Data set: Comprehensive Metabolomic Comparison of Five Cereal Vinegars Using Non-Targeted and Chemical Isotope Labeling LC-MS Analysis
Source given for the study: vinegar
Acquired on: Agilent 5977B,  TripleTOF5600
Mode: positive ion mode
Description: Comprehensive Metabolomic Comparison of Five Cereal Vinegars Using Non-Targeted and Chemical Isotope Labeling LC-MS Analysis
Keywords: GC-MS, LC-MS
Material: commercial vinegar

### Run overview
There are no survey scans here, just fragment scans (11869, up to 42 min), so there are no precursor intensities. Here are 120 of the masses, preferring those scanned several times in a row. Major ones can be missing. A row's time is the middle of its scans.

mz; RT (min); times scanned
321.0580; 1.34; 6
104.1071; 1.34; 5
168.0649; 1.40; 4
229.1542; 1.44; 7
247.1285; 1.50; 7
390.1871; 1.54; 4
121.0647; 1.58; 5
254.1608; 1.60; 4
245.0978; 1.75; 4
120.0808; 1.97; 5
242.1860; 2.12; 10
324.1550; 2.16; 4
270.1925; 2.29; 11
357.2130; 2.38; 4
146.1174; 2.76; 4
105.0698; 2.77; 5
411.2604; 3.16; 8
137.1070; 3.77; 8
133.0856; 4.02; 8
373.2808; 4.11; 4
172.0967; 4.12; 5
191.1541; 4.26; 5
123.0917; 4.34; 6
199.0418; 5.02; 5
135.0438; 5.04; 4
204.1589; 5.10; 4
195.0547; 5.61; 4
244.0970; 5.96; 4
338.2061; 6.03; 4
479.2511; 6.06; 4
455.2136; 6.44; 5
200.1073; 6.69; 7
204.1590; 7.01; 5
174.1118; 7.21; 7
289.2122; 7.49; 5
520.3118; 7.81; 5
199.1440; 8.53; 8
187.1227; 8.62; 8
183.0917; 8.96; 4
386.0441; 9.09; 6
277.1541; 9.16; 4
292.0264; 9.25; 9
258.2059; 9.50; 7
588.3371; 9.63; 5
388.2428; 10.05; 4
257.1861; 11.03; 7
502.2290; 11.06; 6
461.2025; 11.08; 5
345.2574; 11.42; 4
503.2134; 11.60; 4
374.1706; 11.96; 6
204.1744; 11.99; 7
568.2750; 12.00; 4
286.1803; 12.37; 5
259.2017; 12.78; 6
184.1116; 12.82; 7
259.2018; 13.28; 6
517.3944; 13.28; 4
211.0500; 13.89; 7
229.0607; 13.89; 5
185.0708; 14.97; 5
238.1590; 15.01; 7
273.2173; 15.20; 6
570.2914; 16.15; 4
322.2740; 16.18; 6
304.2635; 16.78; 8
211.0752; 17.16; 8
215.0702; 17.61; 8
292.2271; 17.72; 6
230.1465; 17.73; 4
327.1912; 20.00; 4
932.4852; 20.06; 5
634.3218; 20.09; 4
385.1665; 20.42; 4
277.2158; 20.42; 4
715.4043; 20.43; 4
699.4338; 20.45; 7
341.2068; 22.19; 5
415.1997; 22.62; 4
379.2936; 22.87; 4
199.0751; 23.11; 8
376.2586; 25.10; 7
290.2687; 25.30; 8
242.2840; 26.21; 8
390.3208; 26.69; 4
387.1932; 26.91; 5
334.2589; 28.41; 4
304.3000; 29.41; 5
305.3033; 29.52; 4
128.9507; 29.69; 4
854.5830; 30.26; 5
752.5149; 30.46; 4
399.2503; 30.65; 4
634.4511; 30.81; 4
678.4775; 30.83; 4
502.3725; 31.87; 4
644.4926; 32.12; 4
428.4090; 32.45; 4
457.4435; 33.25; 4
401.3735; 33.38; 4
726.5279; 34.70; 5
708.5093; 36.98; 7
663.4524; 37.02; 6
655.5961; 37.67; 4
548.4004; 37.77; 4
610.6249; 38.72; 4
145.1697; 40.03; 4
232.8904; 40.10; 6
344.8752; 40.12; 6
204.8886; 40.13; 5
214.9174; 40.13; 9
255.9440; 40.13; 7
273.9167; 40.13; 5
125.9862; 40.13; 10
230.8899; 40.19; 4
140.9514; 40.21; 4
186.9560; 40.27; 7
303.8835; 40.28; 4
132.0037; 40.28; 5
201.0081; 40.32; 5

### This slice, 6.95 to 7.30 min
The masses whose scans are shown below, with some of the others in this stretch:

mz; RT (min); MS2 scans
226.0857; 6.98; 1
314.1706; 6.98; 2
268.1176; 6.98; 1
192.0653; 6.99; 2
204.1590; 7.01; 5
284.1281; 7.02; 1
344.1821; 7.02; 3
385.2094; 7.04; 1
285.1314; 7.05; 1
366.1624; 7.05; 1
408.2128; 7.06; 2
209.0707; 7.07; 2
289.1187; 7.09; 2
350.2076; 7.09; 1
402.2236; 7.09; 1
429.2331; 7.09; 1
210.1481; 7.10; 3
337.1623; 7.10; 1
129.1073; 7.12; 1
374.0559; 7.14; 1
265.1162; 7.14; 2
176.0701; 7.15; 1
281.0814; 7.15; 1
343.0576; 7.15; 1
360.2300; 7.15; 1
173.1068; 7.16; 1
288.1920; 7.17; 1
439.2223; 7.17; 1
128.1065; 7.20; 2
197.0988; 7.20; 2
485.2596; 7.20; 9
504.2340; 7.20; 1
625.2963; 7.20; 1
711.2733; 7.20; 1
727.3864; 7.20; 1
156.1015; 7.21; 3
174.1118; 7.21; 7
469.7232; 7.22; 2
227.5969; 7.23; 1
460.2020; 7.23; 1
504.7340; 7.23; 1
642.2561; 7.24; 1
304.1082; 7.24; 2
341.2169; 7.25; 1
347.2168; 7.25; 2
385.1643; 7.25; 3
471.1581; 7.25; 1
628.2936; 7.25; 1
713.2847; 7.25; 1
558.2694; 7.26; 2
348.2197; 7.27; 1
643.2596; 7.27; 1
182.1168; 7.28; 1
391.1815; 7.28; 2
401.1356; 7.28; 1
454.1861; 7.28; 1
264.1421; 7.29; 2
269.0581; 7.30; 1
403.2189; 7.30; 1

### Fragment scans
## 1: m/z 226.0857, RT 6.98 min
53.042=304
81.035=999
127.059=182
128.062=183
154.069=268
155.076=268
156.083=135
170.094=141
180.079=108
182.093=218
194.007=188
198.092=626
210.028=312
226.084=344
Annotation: C14H12NO2+; most likely C14H11NO2 as [M+H]+. No structure assigned.

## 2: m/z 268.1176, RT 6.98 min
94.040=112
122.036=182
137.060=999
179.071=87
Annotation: The ion is C13H18NO5+. Likely class: Carboxylic acids and derivatives.
Fragment ions:
  179.071 C10H11O3+ (C3H7NO2 lost)
  137.060 C8H9O2+

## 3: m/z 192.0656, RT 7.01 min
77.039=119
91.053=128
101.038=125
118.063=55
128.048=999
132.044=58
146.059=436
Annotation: C10H9NO3, seen as [M+H]+. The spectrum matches (2-oxo-2,3-dihydro-1H-indol-3-yl)acetic acid, O=C(O)CC1C(=O)Nc2ccccc21 (MSI level 2). Alternative with the same formula: 2-oxo-1,2,3,4-tetrahydroquinoline-4-carboxylic acid (O=C1CC(C(=O)O)c2ccccc2N1).
Fragment ions:
  132.044 C8H6NO+ (C2H4O2 lost)
  128.048 C9H6N+ (CH2O2 + H2O lost)
  101.038 C8H5+ (C2H5NO3 lost)
  91.053 C7H7+

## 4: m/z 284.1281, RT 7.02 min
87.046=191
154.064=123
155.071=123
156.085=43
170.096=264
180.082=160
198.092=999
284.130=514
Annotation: The ion is C17H18NO3+.
Fragment ions:
  284.130 C17H18NO3+ (precursor)
  198.092 C13H12NO+ (C4H6O2 lost)
  180.082 C13H10N+
  170.096 C12H12N+
  155.071 C8H11O3+
  154.064 C11H8N+

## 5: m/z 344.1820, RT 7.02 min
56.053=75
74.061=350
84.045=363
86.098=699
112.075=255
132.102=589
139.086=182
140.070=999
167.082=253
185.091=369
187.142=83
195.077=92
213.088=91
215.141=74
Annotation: The ion is C15H26N3O6+.
Fragment ions:
  215.141 C10H19N2O3+
  213.088 C9H13N2O4+
  195.077 C9H11N2O3+
  185.091 C8H13N2O3+
  167.082 C8H11N2O2+
  140.070 C7H10NO2+
  139.086 C7H11N2O+
  132.102 C6H14NO2+
  112.075 C6H10NO+
  86.098 C5H12N+
  84.045 C4H6NO+
  74.061 C3H8NO+

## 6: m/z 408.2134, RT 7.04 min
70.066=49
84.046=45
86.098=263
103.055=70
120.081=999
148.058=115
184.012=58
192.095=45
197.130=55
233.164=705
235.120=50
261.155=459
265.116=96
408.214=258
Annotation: C20H30N3O6+; most likely C20H29N3O6 as [M+H]+. No structure assigned. Likely class: Polypeptides.
Ranked candidates for C20H29N3O6 [M+H]+:
  Leu-Phe-Glu, CC(C)CC(N)C(=O)NC(Cc1ccccc1)C(=O)NC(CCC(=O)O)C(=O)O (28%)
  Ile-Phe-Glu, CCC(C)C(N)C(=O)NC(Cc1ccccc1)C(=O)NC(CCC(=O)O)C(=O)O (17%)
  something else (55%)
Fragment ions:
  408.214 C20H30N3O6+ (precursor)
  233.164 C14H21N2O+
  197.130 C10H17N2O2+
  120.081 C8H10N+
  103.055 C8H7+
  70.066 C4H8N+

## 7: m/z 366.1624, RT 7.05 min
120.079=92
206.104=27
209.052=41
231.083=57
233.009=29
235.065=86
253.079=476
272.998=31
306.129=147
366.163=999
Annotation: The ion is C15H25N3NaO6+. Another ion of the same compound would help confirm this.
Fragment ions:
  366.163 C15H25N3NaO6+ (precursor)
  253.079 C9H14N2NaO5+
  120.079 C6H11NNa+

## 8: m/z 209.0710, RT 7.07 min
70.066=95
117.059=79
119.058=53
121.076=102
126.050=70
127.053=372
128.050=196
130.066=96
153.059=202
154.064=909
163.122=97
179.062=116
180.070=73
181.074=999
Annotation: The ion is C13H9N2O+.
Fragment ions:
  154.064 C11H8N+ (C2HNO lost)
  128.050 C9H6N+ (C4H3NO lost)
  127.053 C10H7+ (C3H2N2O lost)

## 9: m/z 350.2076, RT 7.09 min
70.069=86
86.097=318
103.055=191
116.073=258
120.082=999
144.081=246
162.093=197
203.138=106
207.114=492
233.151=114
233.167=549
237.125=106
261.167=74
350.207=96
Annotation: C18H28N3O4+; most likely C18H27N3O4 as [M+H]+. No structure assigned.
Ranked candidates for C18H27N3O4 [M+H]+:
  Ile-Phe-Ala, CCC(C)C(N)C(=O)NC(Cc1ccccc1)C(=O)NC(C)C(=O)O (6%)
  Leu-Phe-Ala, CC(C)CC(N)C(=O)NC(Cc1ccccc1)C(=O)NC(C)C(=O)O (6%)
  Phe-Ile-Ala, CCC(C)C(NC(=O)C(N)Cc1ccccc1)C(=O)NC(C)C(=O)O (4%)
  Phe-Ala-Ile, CCC(C)C(NC(=O)C(C)NC(=O)C(N)Cc1ccccc1)C(=O)O (4%)
  Phe-Leu-Ala, CC(C)CC(NC(=O)C(N)Cc1ccccc1)C(=O)NC(C)C(=O)O (3%)
  something else (77%)
Fragment ions:
  350.207 C18H28N3O4+ (precursor)
  233.151 C10H21N2O4+
  207.114 C11H15N2O2+
  203.138 C9H19N2O3+
  162.093 C10H12NO+
  144.081 C10H10N+
  120.082 C8H10N+
  103.055 C8H7+
  86.097 C5H12N+

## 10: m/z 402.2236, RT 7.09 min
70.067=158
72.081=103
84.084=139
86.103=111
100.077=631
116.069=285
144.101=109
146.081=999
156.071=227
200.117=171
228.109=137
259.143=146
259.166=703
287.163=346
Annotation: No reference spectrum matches. No confident formula. By mass alone: 146.081 C6H12NO3+, 100.077 C5H10NO+, 72.081 C4H10N+.

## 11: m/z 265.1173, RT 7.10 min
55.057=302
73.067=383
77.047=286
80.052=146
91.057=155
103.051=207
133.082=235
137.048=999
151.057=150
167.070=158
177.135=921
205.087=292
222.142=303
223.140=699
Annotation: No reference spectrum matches. No confident formula.

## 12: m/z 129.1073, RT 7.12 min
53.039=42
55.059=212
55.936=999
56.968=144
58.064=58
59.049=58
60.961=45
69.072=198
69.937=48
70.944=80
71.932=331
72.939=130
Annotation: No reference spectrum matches. No confident formula.

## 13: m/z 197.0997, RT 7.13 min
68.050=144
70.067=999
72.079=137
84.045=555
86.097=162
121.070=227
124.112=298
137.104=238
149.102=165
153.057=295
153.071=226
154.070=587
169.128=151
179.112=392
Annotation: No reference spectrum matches. No confident formula. By mass alone: 124.112 C8H14N+, 84.045 C4H6NO+, 68.050 C4H6N+.

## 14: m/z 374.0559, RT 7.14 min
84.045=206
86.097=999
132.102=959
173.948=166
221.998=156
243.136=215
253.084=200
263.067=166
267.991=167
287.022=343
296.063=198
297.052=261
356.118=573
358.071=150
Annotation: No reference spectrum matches. No confident formula. By mass alone: 86.097 C5H12N+, 84.045 C4H6NO+.

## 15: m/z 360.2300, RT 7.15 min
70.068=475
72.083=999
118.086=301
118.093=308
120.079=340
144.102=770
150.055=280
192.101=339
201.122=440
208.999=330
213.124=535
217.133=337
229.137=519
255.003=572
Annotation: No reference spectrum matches. No confident formula. By mass alone: 118.086 C5H12NO2+.

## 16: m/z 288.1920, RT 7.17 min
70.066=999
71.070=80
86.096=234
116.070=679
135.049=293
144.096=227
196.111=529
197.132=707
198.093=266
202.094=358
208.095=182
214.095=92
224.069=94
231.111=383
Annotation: Ion formula probably C13H26N3O4+. This spectrum alone may not be enough to confirm it.

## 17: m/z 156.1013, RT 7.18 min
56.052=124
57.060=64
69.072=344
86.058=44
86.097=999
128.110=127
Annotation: The ion is C8H14NO2+. Another ion of the same compound would help confirm this.
Fragment ions:
  86.097 C5H12N+ (C3H2O2 lost)

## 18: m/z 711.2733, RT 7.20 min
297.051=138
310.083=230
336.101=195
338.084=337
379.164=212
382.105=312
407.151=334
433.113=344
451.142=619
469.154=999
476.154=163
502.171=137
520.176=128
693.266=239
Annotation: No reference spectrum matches. Candidate ion formulas, none certain: C36H43N2O13+, score 0.11. Losses from the precursor: H2O to 693.266.

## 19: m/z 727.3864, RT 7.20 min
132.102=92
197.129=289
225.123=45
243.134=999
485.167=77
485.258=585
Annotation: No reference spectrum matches. No confident formula.

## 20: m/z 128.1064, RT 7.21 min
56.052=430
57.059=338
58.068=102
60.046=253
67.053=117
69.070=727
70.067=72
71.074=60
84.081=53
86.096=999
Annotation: The ion is C7H14NO+.
Fragment ions:
  86.096 C5H12N+ (C2H2O lost)
  84.081 C5H10N+ (C2H4O lost)
  69.070 C5H9+ (C2H5NO lost)

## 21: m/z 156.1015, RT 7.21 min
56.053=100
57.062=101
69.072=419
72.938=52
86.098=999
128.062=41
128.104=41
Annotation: The ion is C8H14NO2+. Another ion of the same compound would help confirm this. Some main peaks are unassigned, so the spectrum may be mixed.

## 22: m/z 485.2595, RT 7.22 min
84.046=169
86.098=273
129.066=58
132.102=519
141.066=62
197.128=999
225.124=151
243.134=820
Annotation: Ion formula probably C22H37N4O8+. Likely class: Carboxylic acids and derivatives.
Fragment ions:
  243.134 C11H19N2O4+
  225.124 C11H17N2O3+
  197.128 C10H17N2O2+
  141.066 C6H9N2O2+
  132.102 C6H14NO2+
  129.066 C5H9N2O2+

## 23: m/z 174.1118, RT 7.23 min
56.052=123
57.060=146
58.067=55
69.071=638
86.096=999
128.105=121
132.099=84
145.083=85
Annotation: The ion is C8H16NO3+. Another ion of the same compound would help confirm this.
Fragment ions:
  86.096 C5H12N+ (C3H4O3 lost)
  69.071 C5H9+

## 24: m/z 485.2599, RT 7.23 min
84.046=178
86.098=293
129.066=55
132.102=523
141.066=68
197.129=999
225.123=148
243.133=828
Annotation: Ion formula probably C22H37N4O8+. Likely class: Carboxylic acids and derivatives.
Fragment ions:
  243.133 C11H19N2O4+
  225.123 C11H17N2O3+
  197.129 C10H17N2O2+
  141.066 C6H9N2O2+
  132.102 C6H14NO2+
  129.066 C5H9N2O2+

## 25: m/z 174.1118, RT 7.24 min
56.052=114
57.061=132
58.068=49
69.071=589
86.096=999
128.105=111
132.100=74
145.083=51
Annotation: Ion formula probably C8H16NO3+. Another ion of the same compound would help confirm this.
Fragment ions:
  86.096 C5H12N+ (C3H4O3 lost)

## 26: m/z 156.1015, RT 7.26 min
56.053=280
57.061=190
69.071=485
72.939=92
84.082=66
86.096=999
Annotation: The ion is C8H14NO2+.
Ranked candidates:
  4-[(2S)-butan-2-yl]-2-methyl-4H-1,3-oxazol-5-one, CCC(C)C1N=C(C)OC1=O as [M+H]+ (14%)
  N-Acetyl-allo-isoleucine, CCC(C)C(NC(C)=O)C(=O)O as [M+H-H2O]+ (9%)
  CCC1(CC)N=C(C)OC1=O as [M+H]+ (in silico) (3%)
  something else (74%)
Fragment ions:
  86.096 C5H12N+ (C3H2O2 lost)
  84.082 C5H10N+ (C3H4O2 lost)
  69.071 C5H9+ (C3H5NO2 lost)

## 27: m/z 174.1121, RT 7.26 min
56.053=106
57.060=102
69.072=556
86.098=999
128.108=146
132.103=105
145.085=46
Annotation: Ion formula probably C8H16NO3+. Another ion of the same compound would help confirm this. Some main peaks are unassigned, so the spectrum may be mixed.

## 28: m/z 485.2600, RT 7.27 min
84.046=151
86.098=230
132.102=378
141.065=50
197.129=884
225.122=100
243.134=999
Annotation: Ion formula probably C22H37N4O8+. Likely class: Carboxylic acids and derivatives.
Fragment ions:
  243.134 C11H19N2O4+
  197.129 C10H17N2O2+
  132.102 C6H14NO2+

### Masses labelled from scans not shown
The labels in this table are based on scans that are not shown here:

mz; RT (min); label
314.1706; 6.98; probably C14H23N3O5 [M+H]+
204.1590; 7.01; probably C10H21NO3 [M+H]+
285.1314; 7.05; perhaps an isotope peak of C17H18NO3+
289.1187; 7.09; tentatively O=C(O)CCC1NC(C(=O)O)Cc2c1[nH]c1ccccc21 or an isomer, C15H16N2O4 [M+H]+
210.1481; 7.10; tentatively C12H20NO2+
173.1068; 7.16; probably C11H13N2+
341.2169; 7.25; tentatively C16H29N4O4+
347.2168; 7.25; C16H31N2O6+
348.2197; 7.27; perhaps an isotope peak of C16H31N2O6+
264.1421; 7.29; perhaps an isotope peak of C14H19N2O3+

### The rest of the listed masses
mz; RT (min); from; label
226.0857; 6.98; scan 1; probably C14H11NO2 [M+H]+
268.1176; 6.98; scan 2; C13H18NO5+
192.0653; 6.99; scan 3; putatively (2-oxo-2,3-dihydro-1H-indol-3-yl)acetic acid or an isomer, C10H9NO3 [M+H]+
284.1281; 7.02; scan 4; C17H18NO3+
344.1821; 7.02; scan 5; C15H26N3O6+
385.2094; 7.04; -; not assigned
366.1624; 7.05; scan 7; probably C15H25N3NaO6+
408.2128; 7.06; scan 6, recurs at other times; probably C20H29N3O6 [M+H]+ (perhaps background, or a peak's tail)
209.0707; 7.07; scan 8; C13H9N2O+
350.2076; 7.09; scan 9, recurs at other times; probably C18H27N3O4 [M+H]+ (perhaps background, or a peak's tail)
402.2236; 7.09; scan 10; not assigned
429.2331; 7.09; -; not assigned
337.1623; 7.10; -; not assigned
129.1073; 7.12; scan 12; not assigned
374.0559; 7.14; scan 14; not assigned
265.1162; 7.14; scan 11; not assigned
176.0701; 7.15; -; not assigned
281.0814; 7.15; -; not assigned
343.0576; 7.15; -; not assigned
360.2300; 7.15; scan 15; not assigned
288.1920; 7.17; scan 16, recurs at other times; tentatively C13H26N3O4+ (perhaps background, or a peak's tail)
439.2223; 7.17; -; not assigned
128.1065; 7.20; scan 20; C7H14NO+
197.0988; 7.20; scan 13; not assigned
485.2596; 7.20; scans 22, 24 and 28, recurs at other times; tentatively C22H37N4O8+ (perhaps background, or a peak's tail)
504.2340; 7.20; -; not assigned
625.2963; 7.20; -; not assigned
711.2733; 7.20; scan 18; not assigned
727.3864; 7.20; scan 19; not assigned
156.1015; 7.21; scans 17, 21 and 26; probably C8H14NO2+
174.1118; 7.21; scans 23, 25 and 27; probably C8H16NO3+
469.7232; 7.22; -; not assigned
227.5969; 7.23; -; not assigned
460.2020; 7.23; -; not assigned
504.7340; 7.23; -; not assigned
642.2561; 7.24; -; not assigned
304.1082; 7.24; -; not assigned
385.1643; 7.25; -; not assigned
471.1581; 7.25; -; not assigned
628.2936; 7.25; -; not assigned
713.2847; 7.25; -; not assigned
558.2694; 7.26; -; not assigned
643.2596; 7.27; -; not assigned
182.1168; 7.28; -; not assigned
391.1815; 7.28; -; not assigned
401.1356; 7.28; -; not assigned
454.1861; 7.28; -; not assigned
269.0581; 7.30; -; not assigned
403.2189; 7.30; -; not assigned